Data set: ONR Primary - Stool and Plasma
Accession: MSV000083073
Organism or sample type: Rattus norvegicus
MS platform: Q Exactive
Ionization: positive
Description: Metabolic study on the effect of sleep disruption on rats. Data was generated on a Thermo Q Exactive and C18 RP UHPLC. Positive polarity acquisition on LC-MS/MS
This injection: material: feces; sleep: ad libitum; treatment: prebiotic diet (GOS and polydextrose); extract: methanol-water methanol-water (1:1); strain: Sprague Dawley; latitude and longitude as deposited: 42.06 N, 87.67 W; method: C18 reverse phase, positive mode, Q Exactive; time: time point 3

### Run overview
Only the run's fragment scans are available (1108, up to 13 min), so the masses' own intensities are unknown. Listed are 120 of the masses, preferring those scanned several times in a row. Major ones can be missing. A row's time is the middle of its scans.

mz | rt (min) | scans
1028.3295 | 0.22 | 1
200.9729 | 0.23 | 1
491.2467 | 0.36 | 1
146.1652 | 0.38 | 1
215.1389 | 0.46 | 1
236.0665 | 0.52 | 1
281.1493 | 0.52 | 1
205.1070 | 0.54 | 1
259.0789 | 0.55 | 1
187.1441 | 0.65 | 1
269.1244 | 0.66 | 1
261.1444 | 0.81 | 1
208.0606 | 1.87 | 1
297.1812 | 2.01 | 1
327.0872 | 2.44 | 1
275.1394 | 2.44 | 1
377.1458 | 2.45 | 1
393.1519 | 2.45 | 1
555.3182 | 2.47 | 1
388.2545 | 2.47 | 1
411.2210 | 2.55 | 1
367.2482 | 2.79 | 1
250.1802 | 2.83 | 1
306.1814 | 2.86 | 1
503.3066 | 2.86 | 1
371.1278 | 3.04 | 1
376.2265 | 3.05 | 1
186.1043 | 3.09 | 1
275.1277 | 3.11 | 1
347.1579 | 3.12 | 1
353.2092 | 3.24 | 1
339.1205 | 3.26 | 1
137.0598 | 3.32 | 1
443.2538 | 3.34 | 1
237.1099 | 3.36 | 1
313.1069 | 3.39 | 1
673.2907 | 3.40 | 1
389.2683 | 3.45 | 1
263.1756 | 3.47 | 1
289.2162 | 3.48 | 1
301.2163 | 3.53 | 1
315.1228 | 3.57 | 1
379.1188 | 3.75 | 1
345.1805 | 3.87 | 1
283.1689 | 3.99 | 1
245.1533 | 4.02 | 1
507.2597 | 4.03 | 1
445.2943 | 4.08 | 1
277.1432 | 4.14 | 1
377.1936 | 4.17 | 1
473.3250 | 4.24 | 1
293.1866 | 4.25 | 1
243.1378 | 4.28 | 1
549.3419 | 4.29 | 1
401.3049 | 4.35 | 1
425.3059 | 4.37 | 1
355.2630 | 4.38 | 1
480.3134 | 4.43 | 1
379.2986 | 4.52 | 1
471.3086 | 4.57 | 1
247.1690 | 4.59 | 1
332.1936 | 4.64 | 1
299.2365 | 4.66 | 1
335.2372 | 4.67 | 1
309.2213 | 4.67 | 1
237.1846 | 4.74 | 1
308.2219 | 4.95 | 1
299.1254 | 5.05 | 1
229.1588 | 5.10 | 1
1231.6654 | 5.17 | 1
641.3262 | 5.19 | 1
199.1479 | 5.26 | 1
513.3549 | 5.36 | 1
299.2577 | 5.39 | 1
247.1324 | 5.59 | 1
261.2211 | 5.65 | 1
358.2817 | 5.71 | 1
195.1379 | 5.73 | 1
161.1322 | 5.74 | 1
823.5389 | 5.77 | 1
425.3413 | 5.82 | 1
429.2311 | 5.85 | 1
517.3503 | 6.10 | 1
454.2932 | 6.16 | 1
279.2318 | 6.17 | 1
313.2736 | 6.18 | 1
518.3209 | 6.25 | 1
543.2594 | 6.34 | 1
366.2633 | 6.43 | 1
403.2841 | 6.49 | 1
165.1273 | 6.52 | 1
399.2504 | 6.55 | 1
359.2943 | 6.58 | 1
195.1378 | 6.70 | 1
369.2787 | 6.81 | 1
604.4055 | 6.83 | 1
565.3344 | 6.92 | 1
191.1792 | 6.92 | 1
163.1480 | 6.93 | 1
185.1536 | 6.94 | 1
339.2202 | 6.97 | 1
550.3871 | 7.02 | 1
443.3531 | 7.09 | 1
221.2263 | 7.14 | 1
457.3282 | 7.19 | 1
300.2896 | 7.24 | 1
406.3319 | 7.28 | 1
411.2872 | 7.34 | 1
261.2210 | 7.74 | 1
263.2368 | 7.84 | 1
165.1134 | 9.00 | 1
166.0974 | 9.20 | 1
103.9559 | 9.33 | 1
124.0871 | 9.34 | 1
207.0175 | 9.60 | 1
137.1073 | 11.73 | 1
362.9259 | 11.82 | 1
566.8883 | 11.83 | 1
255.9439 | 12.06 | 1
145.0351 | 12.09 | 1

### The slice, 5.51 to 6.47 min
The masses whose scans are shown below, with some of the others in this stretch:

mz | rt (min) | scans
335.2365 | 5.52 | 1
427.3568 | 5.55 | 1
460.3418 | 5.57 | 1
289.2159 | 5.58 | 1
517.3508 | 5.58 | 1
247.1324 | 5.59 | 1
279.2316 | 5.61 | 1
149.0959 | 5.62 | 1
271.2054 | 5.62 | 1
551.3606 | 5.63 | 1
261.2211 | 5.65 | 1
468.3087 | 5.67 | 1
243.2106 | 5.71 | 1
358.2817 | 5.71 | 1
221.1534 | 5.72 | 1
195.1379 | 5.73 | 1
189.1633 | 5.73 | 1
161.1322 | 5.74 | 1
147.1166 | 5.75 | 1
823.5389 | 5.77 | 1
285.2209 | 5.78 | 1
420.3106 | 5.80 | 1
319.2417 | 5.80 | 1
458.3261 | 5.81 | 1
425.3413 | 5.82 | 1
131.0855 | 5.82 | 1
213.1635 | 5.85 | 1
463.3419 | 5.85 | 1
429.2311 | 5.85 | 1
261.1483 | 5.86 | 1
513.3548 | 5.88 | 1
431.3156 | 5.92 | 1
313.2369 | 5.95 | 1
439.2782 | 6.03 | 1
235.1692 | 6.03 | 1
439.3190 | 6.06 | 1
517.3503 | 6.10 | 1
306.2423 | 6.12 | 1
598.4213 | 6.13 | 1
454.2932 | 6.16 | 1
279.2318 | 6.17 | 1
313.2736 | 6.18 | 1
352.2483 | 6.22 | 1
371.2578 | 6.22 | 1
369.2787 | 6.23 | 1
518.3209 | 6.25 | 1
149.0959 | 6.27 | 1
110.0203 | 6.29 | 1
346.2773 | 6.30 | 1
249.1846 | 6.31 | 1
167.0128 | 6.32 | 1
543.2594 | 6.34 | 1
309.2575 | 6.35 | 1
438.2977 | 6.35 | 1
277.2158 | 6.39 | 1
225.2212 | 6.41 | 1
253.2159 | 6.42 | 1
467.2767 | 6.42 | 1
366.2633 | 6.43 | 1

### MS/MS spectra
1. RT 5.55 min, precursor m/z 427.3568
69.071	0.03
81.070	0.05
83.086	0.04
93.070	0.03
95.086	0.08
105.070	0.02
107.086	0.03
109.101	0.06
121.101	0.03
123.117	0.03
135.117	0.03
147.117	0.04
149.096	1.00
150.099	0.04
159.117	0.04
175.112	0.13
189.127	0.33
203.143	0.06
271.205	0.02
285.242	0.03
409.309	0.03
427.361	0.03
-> Likely formula C29H46O2 ([M+H]+, ion C29H47O2+). Likely class: Prenol lipids.
Chance of each structure for C29H46O2 [M+H]+:
- CC(C)=CCCC(C)=CCCC(C)CCCC1(C)CCc2c(C)c(O)c(C)c(C)c2O1 14%
- CC(=CCCC1(C)CCc2c(C)cc(C)c(C)c2O1)CCC=C(C)CCCC(C)CO (in silico) 9%
- other 77%
Peaks:
- 81.070: C6H9+
- 95.086: C7H11+
- 109.101: C8H13+
- 149.096: C10H13O+
- 175.112: C12H15O+
- 189.127: C13H17O+
- 203.143: C14H19O+
- 427.361: C29H47O2+ (precursor)

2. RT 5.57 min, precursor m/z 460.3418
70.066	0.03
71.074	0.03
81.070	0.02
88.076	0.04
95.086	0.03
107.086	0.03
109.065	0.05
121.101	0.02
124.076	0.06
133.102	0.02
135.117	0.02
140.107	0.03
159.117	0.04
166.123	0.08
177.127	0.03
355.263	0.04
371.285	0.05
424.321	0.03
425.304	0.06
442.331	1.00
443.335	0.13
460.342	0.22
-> The ion is C28H46NO4+.
Peaks:
- 88.076: C4H10NO+
- 109.065: C7H9O+
- 124.076: C7H10NO+
- 159.117: C12H15+
- 166.123: C10H16NO+
- 355.263: C24H35O2+ (loss of C4H11NO2)
- 442.331: C28H44NO3+ (loss of H2O)
- 460.342: C28H46NO4+ (precursor)

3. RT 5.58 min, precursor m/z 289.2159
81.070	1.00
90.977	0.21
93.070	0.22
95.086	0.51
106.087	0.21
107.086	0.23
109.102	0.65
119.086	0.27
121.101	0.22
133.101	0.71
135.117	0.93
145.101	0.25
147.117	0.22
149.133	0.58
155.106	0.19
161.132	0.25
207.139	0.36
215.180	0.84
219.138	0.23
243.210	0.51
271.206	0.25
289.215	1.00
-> The ion is C19H29O2+.
Peaks:
- 81.070: C6H9+
- 93.070: C7H9+ (loss of C12H20O2)
- 95.086: C7H11+ (loss of C12H18O2)
- 107.086: C8H11+ (loss of C11H18O2)
- 109.102: C8H13+ (loss of C11H16O2)
- 119.086: C9H11+ (loss of C10H18O2)
- 121.101: C9H13+ (loss of C10H16O2)
- 133.101: C10H13+ (loss of C9H16O2)
- 135.117: C10H15+ (loss of C9H14O2)
- 145.101: C11H13+ (loss of C8H16O2)
- 147.117: C11H15+ (loss of C8H14O2)
- 149.133: C11H17+ (loss of C8H12O2)
- 155.106: C9H15O2+ (loss of C10H14)
- 161.132: C12H17+ (loss of C7H12O2)
- 207.139: C13H19O2+ (loss of C6H10)
- 215.180: C16H23+ (loss of C3H6O2)
- 219.138: C14H19O2+ (loss of C5H10)
- 243.210: C18H27+ (loss of CH2O2)
- 271.206: C19H27O+ (loss of H2O)
- 289.215: C19H29O2+ (precursor)

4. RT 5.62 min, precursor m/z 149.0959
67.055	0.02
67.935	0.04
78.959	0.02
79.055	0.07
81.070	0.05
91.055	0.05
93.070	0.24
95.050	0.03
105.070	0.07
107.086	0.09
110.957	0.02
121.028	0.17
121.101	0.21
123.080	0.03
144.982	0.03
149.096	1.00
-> The ion is C10H13O+.
Peaks:
- 67.055: C5H7+ (loss of C5H6O)
- 79.055: C6H7+ (loss of C4H6O)
- 81.070: C6H9+ (loss of C4H4O)
- 91.055: C7H7+ (loss of C3H6O)
- 93.070: C7H9+ (loss of C3H4O)
- 95.050: C6H7O+ (loss of C4H6)
- 105.070: C8H9+ (loss of C2H4O)
- 107.086: C8H11+ (loss of C2H2O)
- 121.101: C9H13+ (loss of CO)
- 123.080: C8H11O+ (loss of C2H2)
- 149.096: C10H13O+ (precursor)

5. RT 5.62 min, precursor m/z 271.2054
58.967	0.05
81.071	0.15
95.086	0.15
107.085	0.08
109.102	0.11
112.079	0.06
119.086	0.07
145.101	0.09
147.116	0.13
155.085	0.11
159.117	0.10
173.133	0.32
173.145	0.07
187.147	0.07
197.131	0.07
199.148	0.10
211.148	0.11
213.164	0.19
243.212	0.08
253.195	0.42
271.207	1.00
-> The ion is C19H27O+.
Peaks:
- 81.071: C6H9+ (loss of C13H18O)
- 95.086: C7H11+ (loss of C12H16O)
- 107.085: C8H11+ (loss of C11H16O)
- 109.102: C8H13+ (loss of C11H14O)
- 119.086: C9H11+ (loss of C10H16O)
- 145.101: C11H13+ (loss of C8H14O)
- 155.085: C12H11+ (loss of C7H16O)
- 159.117: C12H15+ (loss of C7H12O)
- 173.133: C13H17+ (loss of C6H10O)
- 199.148: C15H19+ (loss of C4H8O)
- 211.148: C16H19+ (loss of C3H8O)
- 213.164: C16H21+ (loss of C3H6O)
- 243.212: C18H27+ (loss of CO)
- 253.195: C19H25+ (loss of H2O)
- 271.207: C19H27O+ (precursor)

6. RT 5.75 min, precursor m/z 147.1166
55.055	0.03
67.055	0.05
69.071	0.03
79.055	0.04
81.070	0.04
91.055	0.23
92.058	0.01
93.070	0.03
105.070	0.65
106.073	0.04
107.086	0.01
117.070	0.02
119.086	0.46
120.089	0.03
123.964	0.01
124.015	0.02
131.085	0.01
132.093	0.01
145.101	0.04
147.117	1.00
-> The ion is C11H15+.
Peaks:
- 55.055: C4H7+ (loss of C7H8)
- 67.055: C5H7+ (loss of C6H8)
- 79.055: C6H7+ (loss of C5H8)
- 81.070: C6H9+ (loss of C5H6)
- 91.055: C7H7+ (loss of C4H8)
- 93.070: C7H9+ (loss of C4H6)
- 105.070: C8H9+ (loss of C3H6)
- 119.086: C9H11+ (loss of C2H4)
- 147.117: C11H15+ (precursor)

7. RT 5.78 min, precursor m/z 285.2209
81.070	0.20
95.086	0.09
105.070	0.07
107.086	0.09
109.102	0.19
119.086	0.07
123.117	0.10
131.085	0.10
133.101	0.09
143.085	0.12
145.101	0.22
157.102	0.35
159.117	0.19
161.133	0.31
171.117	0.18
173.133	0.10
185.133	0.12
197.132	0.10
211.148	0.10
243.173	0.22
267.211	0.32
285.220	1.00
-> The ion is C20H29O+.
Peaks:
- 81.070: C6H9+
- 95.086: C7H11+ (loss of C13H18O)
- 105.070: C8H9+ (loss of C12H20O)
- 107.086: C8H11+ (loss of C12H18O)
- 109.102: C8H13+ (loss of C12H16O)
- 119.086: C9H11+ (loss of C11H18O)
- 123.117: C9H15+ (loss of C11H14O)
- 131.085: C10H11+ (loss of C10H18O)
- 133.101: C10H13+ (loss of C10H16O)
- 143.085: C11H11+ (loss of C9H18O)
- 145.101: C11H13+ (loss of C9H16O)
- 157.102: C12H13+ (loss of C8H16O)
- 159.117: C12H15+ (loss of C8H14O)
- 161.133: C12H17+ (loss of C8H12O)
- 171.117: C13H15+ (loss of C7H14O)
- 173.133: C13H17+ (loss of C7H12O)
- 185.133: C14H17+ (loss of C6H12O)
- 197.132: C15H17+ (loss of C5H12O)
- 211.148: C16H19+ (loss of C4H10O)
- 267.211: C20H27+ (loss of H2O)
- 285.220: C20H29O+ (precursor)

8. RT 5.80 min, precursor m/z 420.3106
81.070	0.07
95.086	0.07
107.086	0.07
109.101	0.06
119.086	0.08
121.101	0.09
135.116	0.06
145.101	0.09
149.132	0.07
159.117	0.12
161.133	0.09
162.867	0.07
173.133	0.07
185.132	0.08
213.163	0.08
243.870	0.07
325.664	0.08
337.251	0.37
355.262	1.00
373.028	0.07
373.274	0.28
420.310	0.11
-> The ion is C25H42NO4+. Likely class: Steroids and steroid derivatives.
Peaks:
- 81.070: C6H9+
- 95.086: C7H11+
- 107.086: C8H11+
- 109.101: C8H13+
- 119.086: C9H11+
- 121.101: C9H13+
- 135.116: C10H15+
- 145.101: C11H13+
- 159.117: C12H15+
- 161.133: C12H17+
- 173.133: C13H17+
- 185.132: C14H17+
- 213.163: C16H21+
- 355.262: C24H35O2+
- 373.274: C24H37O3+ (loss of CH5NO)
- 420.310: C25H42NO4+ (precursor)

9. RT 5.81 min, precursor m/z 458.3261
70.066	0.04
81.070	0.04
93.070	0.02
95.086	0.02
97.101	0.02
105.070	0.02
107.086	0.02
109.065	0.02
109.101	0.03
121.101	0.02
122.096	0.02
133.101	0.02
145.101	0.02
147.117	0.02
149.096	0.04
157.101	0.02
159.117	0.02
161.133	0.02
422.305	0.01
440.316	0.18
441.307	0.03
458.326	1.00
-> The ion is C28H44NO4+.
Peaks:
- 70.066: C4H8N+
- 81.070: C6H9+
- 93.070: C7H9+
- 95.086: C7H11+
- 97.101: C7H13+
- 105.070: C8H9+
- 107.086: C8H11+
- 109.065: C7H9O+
- 109.101: C8H13+
- 121.101: C9H13+
- 122.096: C8H12N+
- 133.101: C10H13+
- 145.101: C11H13+
- 147.117: C11H15+
- 149.096: C10H13O+
- 157.101: C12H13+
- 159.117: C12H15+
- 161.133: C12H17+
- 422.305: C28H40NO2+ (loss of 2 H2O)
- 440.316: C28H42NO3+ (loss of H2O)
- 458.326: C28H44NO4+ (precursor)

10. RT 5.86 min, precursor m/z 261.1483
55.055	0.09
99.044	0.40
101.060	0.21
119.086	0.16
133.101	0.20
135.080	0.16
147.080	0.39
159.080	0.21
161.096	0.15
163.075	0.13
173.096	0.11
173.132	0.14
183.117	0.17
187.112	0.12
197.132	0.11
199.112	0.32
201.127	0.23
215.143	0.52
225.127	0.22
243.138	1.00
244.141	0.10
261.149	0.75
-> The ion is C16H21O3+.
Peaks:
- 55.055: C4H7+
- 99.044: C5H7O2+ (loss of C11H14O)
- 101.060: C5H9O2+ (loss of C11H12O)
- 119.086: C9H11+ (loss of C7H10O3)
- 133.101: C10H13+ (loss of C6H8O3)
- 135.080: C9H11O+ (loss of C7H10O2)
- 147.080: C10H11O+ (loss of C6H10O2)
- 159.080: C11H11O+ (loss of C5H10O2)
- 161.096: C11H13O+ (loss of C5H8O2)
- 163.075: C10H11O2+ (loss of C6H10O)
- 173.096: C12H13O+ (loss of C4H8O2)
- 173.132: C13H17+ (loss of C3H4O3)
- 183.117: C14H15+ (loss of C2H6O3)
- 187.112: C13H15O+ (loss of C3H6O2)
- 197.132: C15H17+ (loss of CH2O2 + H2O)
- 199.112: C14H15O+ (loss of C2H6O2)
- 201.127: C14H17O+ (loss of C2H4O2)
- 215.143: C15H19O+ (loss of CH2O2)
- 225.127: C16H17O+ (loss of 2 H2O)
- 243.138: C16H19O2+ (loss of H2O)
- 261.149: C16H21O3+ (precursor)

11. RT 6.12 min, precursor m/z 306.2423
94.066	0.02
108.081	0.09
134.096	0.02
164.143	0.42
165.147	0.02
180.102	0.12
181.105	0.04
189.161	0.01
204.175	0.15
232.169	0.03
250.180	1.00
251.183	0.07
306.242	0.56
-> The ion is C19H32NO2+.
Peaks:
- 108.081: C7H10N+ (loss of C12H22O2)
- 164.143: C11H18N+ (loss of C8H14O2)
- 180.102: C10H14NO2+ (loss of C9H18)
- 204.175: C14H22N+ (loss of C5H10O2)
- 250.180: C15H24NO2+ (loss of C4H8)
- 306.242: C19H32NO2+ (precursor)

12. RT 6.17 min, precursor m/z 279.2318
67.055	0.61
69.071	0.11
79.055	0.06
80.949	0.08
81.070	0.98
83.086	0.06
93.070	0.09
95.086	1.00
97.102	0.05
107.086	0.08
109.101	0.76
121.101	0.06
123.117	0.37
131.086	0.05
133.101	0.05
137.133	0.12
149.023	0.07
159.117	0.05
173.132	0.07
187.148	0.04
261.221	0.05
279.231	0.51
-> The ion is C18H31O2+. Likely class: Fatty Acyls.
Peaks:
- 67.055: C5H7+
- 69.071: C5H9+
- 79.055: C6H7+
- 81.070: C6H9+ (loss of C12H22O2)
- 83.086: C6H11+ (loss of C12H20O2)
- 93.070: C7H9+ (loss of C11H22O2)
- 95.086: C7H11+ (loss of C11H20O2)
- 97.102: C7H13+ (loss of C11H18O2)
- 107.086: C8H11+ (loss of C10H20O2)
- 109.101: C8H13+ (loss of C10H18O2)
- 121.101: C9H13+ (loss of C9H18O2)
- 123.117: C9H15+ (loss of C9H16O2)
- 131.086: C10H11+
- 133.101: C10H13+ (loss of C8H18O2)
- 137.133: C10H17+ (loss of C8H14O2)
- 261.221: C18H29O+ (loss of H2O)
- 279.231: C18H31O2+ (precursor)

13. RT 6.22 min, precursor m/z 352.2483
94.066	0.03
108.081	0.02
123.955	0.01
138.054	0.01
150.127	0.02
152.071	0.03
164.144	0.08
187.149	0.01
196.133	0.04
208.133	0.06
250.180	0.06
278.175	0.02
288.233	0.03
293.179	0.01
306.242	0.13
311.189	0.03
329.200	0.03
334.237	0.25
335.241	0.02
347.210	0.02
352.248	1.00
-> Likely formula C20H33NO4 ([M+H]+, ion C20H34NO4+).
Peaks:
- 94.066: C6H8N+
- 108.081: C7H10N+
- 138.054: C7H8NO2+
- 150.127: C10H16N+
- 152.071: C8H10NO2+
- 164.144: C11H18N+ (loss of C9H16O4)
- 187.149: C14H19+ (loss of C6H15NO4)
- 196.133: C11H18NO2+ (loss of C9H16O2)
- 208.133: C12H18NO2+ (loss of C8H16O2)
- 250.180: C15H24NO2+ (loss of C5H10O2)
- 278.175: C16H24NO3+ (loss of C4H10O)
- 288.233: C19H30NO+ (loss of CH2O2 + H2O)
- 334.237: C20H32NO3+ (loss of H2O)
- 352.248: C20H34NO4+ (precursor)

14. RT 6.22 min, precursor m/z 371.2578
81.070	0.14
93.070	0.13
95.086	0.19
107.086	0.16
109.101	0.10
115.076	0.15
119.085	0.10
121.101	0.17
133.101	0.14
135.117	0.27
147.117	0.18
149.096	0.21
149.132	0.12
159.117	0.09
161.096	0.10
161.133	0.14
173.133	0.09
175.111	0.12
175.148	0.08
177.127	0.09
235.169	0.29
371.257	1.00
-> The ion is C24H35O3+. Likely class: Steroids and steroid derivatives.
Peaks:
- 81.070: C6H9+
- 93.070: C7H9+
- 95.086: C7H11+
- 107.086: C8H11+
- 109.101: C8H13+
- 115.076: C6H11O2+
- 119.085: C9H11+
- 121.101: C9H13+
- 133.101: C10H13+
- 135.117: C10H15+
- 147.117: C11H15+
- 149.096: C10H13O+
- 149.132: C11H17+
- 159.117: C12H15+
- 161.096: C11H13O+
- 161.133: C12H17+
- 173.133: C13H17+ (loss of C11H18O3)
- 175.111: C12H15O+ (loss of C12H20O2)
- 175.148: C13H19+ (loss of C11H16O3)
- 177.127: C12H17O+ (loss of C12H18O2)
- 235.169: C15H23O2+ (loss of C9H12O)
- 371.257: C24H35O3+ (precursor)

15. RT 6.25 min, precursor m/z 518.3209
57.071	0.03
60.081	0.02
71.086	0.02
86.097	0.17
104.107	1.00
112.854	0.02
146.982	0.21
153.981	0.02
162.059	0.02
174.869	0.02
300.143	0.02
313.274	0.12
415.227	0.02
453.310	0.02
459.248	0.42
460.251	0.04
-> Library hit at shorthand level: LPC 16:0 | C24H50NO7P | [M+Na]+. Belongs to lysophosphatidylcholine.
Peaks:
- 57.071: C4H9+
- 60.081: C3H10N+
- 71.086: C5H11+
- 86.097: C5H12N+
- 104.107: C5H14NO+
- 146.982: C2H5NaO4P+
- 313.274: C19H37O3+
- 459.248: C21H41NaO7P+ (loss of C3H9N)

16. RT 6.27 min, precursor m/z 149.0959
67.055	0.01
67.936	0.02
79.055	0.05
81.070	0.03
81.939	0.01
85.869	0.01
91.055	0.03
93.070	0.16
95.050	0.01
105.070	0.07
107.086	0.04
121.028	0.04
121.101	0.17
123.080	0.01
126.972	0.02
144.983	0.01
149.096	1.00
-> The ion is C10H13O+.
Peaks:
- 67.055: C5H7+ (loss of C5H6O)
- 79.055: C6H7+ (loss of C4H6O)
- 81.070: C6H9+ (loss of C4H4O)
- 91.055: C7H7+ (loss of C3H6O)
- 93.070: C7H9+ (loss of C3H4O)
- 95.050: C6H7O+ (loss of C4H6)
- 105.070: C8H9+ (loss of C2H4O)
- 107.086: C8H11+ (loss of C2H2O)
- 121.101: C9H13+ (loss of CO)
- 123.080: C8H11O+ (loss of C2H2)
- 149.096: C10H13O+ (precursor)

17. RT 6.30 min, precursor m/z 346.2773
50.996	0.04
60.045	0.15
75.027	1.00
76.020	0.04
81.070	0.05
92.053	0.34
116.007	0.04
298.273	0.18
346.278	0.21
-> Neutral losses: CH4S to 298.273. Ranked ion formulas (unconfirmed): C19H40NO2S+, score 0.14.

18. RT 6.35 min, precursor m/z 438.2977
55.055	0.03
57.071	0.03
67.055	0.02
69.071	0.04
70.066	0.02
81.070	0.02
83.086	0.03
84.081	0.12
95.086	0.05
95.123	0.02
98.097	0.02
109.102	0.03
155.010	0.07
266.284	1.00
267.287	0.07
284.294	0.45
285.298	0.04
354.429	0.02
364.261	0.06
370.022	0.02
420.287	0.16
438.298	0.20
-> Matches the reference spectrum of LPE O-16:1: C21H44NO6P, ion [M+H]+. Compound class: ether lysophosphatidylethanolamine.
Peaks:
- 81.070: C6H9+
- 83.086: C6H11+
- 84.081: C5H10N+
- 95.086: C7H11+
- 98.097: C6H12N+
- 155.010: C3H8O5P+
- 266.284: C18H36N+ (loss of C3H9O6P)
- 284.294: C18H38NO+ (loss of C3H7O5P)
- 364.261: C18H39NO4P+ (loss of C3H6O2)
- 420.287: C21H43NO5P+ (loss of H2O)
- 438.298: C21H45NO6P+ (precursor)

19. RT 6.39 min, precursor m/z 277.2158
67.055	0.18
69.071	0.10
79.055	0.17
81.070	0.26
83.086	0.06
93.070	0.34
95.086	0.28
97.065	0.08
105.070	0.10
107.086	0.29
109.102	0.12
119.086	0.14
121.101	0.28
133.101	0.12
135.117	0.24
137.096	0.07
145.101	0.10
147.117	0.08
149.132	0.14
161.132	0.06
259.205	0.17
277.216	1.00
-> The ion is C18H29O2+.
Peaks:
- 67.055: C5H7+
- 69.071: C5H9+
- 79.055: C6H7+ (loss of C12H22O2)
- 81.070: C6H9+ (loss of C12H20O2)
- 83.086: C6H11+ (loss of C12H18O2)
- 93.070: C7H9+ (loss of C11H20O2)
- 95.086: C7H11+ (loss of C11H18O2)
- 97.065: C6H9O+ (loss of C12H20O)
- 105.070: C8H9+ (loss of C10H20O2)
- 107.086: C8H11+ (loss of C10H18O2)
- 109.102: C8H13+ (loss of C10H16O2)
- 119.086: C9H11+ (loss of C9H18O2)
- 121.101: C9H13+ (loss of C9H16O2)
- 133.101: C10H13+ (loss of C8H16O2)
- 135.117: C10H15+ (loss of C8H14O2)
- 137.096: C9H13O+ (loss of C9H16O)
- 145.101: C11H13+ (loss of C7H16O2)
- 147.117: C11H15+ (loss of C7H14O2)
- 149.132: C11H17+ (loss of C7H12O2)
- 161.132: C12H17+ (loss of C6H12O2)
- 259.205: C18H27O+ (loss of H2O)
- 277.216: C18H29O2+ (precursor)

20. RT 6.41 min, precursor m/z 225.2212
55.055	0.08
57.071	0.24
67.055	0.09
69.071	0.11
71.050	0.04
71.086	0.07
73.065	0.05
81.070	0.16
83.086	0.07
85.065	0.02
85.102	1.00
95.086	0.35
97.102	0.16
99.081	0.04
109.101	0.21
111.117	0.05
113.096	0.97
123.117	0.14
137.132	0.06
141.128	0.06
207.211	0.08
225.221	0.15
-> The ion is C15H29O+.
Peaks:
- 55.055: C4H7+ (loss of C11H22O)
- 57.071: C4H9+ (loss of C11H20O)
- 67.055: C5H7+ (loss of C10H22O)
- 69.071: C5H9+ (loss of C10H20O)
- 71.086: C5H11+ (loss of C10H18O)
- 73.065: C4H9O+ (loss of C11H20)
- 81.070: C6H9+ (loss of C9H20O)
- 83.086: C6H11+ (loss of C9H18O)
- 85.102: C6H13+ (loss of C9H16O)
- 95.086: C7H11+ (loss of C8H18O)
- 97.102: C7H13+ (loss of C8H16O)
- 99.081: C6H11O+ (loss of C9H18)
- 109.101: C8H13+ (loss of C7H16O)
- 111.117: C8H15+ (loss of C7H14O)
- 113.096: C7H13O+ (loss of C8H16)
- 123.117: C9H15+ (loss of C6H14O)
- 137.132: C10H17+ (loss of C5H12O)
- 141.128: C9H17O+ (loss of C6H12)
- 207.211: C15H27+ (loss of H2O)
- 225.221: C15H29O+ (precursor)

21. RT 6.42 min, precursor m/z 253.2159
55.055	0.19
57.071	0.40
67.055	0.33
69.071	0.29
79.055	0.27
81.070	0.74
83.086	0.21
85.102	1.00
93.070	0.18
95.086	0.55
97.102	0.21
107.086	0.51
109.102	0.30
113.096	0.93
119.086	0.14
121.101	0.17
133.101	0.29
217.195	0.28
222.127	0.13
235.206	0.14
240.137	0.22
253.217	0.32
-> The ion is C16H29O2+. Likely class: Fatty Acyls.
Chance of each structure for C16H30O3 [M+H-H2O]+:
- 10-keto palmitic acid, CCCCCCC(=O)CCCCCCCCC(=O)O 35%
- other 65%
Peaks:
- 55.055: C4H7+ (loss of C12H22O2)
- 57.071: C4H9+ (loss of C12H20O2)
- 67.055: C5H7+ (loss of C11H22O2)
- 69.071: C5H9+ (loss of C11H20O2)
- 79.055: C6H7+ (loss of C10H22O2)
- 81.070: C6H9+ (loss of C10H20O2)
- 83.086: C6H11+ (loss of C10H18O2)
- 85.102: C6H13+ (loss of C10H16O2)
- 93.070: C7H9+ (loss of C9H20O2)
- 95.086: C7H11+ (loss of C9H18O2)
- 97.102: C7H13+ (loss of C9H16O2)
- 107.086: C8H11+ (loss of C8H18O2)
- 109.102: C8H13+ (loss of C8H16O2)
- 113.096: C7H13O+ (loss of C9H16O)
- 119.086: C9H11+
- 121.101: C9H13+ (loss of C7H16O2)
- 133.101: C10H13+
- 217.195: C16H25+ (loss of 2 H2O)
- 235.206: C16H27O+ (loss of H2O)
- 253.217: C16H29O2+ (precursor)

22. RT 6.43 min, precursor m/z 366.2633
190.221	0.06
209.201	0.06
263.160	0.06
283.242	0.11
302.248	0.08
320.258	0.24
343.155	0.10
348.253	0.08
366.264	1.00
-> The ion is C21H36NO4+.

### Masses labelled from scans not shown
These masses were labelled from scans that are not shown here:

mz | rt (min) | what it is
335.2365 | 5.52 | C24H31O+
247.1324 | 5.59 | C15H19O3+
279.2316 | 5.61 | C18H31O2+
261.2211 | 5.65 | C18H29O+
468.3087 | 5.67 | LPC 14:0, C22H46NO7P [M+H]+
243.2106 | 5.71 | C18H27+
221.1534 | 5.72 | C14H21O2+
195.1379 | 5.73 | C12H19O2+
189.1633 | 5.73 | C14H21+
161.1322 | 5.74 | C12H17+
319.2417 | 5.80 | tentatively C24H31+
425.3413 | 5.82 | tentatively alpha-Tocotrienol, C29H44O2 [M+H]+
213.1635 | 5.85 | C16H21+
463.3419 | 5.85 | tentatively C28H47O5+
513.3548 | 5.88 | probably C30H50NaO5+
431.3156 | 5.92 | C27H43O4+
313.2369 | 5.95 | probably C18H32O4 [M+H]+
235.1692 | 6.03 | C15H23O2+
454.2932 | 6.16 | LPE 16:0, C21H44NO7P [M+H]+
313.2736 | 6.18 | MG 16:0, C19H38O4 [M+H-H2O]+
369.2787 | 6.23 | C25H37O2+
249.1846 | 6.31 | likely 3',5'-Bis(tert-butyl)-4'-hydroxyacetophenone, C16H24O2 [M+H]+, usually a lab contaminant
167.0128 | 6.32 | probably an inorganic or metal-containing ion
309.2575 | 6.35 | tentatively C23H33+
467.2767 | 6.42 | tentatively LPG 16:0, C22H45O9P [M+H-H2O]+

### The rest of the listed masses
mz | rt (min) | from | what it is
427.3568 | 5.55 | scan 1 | probably C29H46O2 [M+H]+
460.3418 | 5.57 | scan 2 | C28H46NO4+
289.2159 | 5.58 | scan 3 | C19H29O2+
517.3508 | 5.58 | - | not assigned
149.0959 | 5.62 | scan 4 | C10H13O+
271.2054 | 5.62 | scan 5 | C19H27O+
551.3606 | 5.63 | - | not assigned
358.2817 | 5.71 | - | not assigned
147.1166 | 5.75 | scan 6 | C11H15+
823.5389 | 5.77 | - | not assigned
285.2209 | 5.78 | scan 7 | C20H29O+
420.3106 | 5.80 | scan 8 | C25H42NO4+
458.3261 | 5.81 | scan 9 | C28H44NO4+
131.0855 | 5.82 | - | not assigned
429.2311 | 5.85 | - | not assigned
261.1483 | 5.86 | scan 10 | C16H21O3+
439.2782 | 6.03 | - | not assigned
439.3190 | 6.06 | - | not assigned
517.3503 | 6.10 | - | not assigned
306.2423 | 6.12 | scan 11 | C19H32NO2+
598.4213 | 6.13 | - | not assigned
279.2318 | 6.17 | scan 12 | C18H31O2+
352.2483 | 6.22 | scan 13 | probably C20H33NO4 [M+H]+
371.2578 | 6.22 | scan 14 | C24H35O3+
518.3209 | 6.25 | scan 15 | putatively LPC 16:0, C24H50NO7P [M+Na]+
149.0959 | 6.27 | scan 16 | C10H13O+
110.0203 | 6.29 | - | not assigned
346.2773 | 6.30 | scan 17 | not assigned
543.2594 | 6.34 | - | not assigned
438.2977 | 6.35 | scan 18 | putatively LPE O-16:1, C21H44NO6P [M+H]+
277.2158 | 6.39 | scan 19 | C18H29O2+
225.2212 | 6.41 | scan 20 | C15H29O+
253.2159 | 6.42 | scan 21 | C16H29O2+
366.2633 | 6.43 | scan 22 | probably C21H36NO4+